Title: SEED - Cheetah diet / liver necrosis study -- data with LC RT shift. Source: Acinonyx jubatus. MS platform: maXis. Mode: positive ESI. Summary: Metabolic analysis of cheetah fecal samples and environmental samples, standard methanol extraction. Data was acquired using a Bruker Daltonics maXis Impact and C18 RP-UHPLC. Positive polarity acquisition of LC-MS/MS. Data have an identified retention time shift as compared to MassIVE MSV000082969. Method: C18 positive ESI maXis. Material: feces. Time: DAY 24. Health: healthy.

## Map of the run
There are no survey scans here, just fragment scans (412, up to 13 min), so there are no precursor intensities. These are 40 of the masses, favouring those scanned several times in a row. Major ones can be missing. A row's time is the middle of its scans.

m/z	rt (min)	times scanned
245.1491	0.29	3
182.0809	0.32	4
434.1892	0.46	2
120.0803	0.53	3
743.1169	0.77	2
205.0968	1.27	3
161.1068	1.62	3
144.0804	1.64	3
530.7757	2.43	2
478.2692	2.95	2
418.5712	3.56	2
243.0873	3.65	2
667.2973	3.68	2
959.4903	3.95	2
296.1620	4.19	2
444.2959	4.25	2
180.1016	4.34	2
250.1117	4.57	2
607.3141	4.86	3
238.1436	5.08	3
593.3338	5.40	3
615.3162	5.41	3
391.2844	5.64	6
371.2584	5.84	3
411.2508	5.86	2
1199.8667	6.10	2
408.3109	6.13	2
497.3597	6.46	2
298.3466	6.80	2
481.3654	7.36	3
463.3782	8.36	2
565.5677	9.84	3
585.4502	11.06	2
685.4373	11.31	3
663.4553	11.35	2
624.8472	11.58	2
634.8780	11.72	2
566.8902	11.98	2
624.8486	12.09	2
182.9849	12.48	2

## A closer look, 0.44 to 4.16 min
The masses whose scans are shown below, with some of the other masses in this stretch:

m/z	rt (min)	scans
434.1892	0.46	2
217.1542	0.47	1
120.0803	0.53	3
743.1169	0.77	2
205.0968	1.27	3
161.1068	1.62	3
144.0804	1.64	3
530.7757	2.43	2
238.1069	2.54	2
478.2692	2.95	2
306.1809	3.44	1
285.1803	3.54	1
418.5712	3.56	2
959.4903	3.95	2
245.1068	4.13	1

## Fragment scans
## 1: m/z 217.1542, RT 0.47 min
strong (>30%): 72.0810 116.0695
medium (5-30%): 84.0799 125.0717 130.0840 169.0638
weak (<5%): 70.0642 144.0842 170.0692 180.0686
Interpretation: Likely formula C10H20N2O3 ([M+H]+, ion C10H21N2O3+). Estimated probability 0.95. Likely class: Carboxylic acids and derivatives.
Candidates for C10H20N2O3 [M+H]+, with the chance of each:
  0.16 Valylvaline, CC(C)C(N)C(=O)NC(C(=O)O)C(C)C
  0.84 something else
Fragment ions:
  70.0642 C4H8N+
  72.0810 C4H10N+
  84.0799 C5H10N+
  116.0695 C5H10NO2+

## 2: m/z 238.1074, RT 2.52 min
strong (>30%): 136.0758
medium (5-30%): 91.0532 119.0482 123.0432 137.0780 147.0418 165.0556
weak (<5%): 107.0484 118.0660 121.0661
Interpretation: C12H15NO4, [M+H]+: CCC(=O)NC(Cc1ccc(O)cc1)C(=O)O or an isomer (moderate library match).
Fragment ions:
  91.0532 C7H7+
  119.0482 C8H7O+
  123.0432 C7H7O2+
  136.0758 C8H10NO+

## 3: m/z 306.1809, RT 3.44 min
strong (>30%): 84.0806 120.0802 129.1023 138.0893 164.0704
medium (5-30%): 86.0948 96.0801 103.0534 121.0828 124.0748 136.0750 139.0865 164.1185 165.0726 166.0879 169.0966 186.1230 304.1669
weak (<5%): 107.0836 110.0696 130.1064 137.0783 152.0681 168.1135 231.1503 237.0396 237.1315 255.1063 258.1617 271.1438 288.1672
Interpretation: Tentative composition C16H24N3O3+. Another ion of the same compound would help confirm this. Estimated probability 0.76.
Fragment ions:
  84.0806 C5H10N+
  96.0801 C6H10N+
  103.0534 C8H7+
  120.0802 C8H10N+
  124.0748 C7H10NO+
  129.1023 C6H13N2O+
  136.0750 C8H10NO+
  139.0865 C7H11N2O+
  164.0704 C9H10NO2+
  164.1185 C9H14N3+
  169.0966 C8H13N2O2+
  186.1230 C8H16N3O2+

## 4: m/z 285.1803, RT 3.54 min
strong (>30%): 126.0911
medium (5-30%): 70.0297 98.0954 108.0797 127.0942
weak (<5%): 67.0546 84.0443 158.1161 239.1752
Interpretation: Likely formula C14H24N2O4 ([M+H]+, ion C14H25N2O4+). Estimated probability 0.81.
Fragment ions:
  67.0546 C5H7+
  84.0443 C4H6NO+
  98.0954 C6H12N+
  108.0797 C7H10N+
  126.0911 C7H12NO+
  239.1752 C13H23N2O2+ (CH2O2 lost)

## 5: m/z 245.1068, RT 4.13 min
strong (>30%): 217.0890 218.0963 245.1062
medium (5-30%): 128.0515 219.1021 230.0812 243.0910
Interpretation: Likely formula C17H12N2 ([M+H]+, ion C17H13N2+). Estimated probability 0.99.
Fragment ions:
  217.0890 C16H11N+•
  218.0963 C16H12N+ (HCN lost)
  245.1062 precursor

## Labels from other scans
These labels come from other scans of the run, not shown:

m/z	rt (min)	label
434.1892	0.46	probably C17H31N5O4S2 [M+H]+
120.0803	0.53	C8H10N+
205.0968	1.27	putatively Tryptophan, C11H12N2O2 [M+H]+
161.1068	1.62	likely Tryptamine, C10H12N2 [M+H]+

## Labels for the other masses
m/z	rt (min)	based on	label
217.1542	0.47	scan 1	probably C10H20N2O3 [M+H]+
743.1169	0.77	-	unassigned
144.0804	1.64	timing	probably [M+H-NH3]+ of the molecule that gives 161.1068 (likely Tryptamine)
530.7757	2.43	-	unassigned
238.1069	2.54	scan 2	tentatively CCC(=O)NC(Cc1ccc(O)cc1)C(=O)O or an isomer, C12H15NO4 [M+H]+
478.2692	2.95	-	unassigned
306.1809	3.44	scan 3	tentatively C16H24N3O3+
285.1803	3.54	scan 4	probably C14H24N2O4 [M+H]+
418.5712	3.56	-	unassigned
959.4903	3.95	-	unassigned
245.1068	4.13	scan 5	probably C17H12N2 [M+H]+

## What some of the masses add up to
- At 1.62 min, 2 masses probably come from one molecule, likely Tryptamine (C10H12N2): 161.1068 [M+H]+ and 144.0804 [M+H-NH3]+.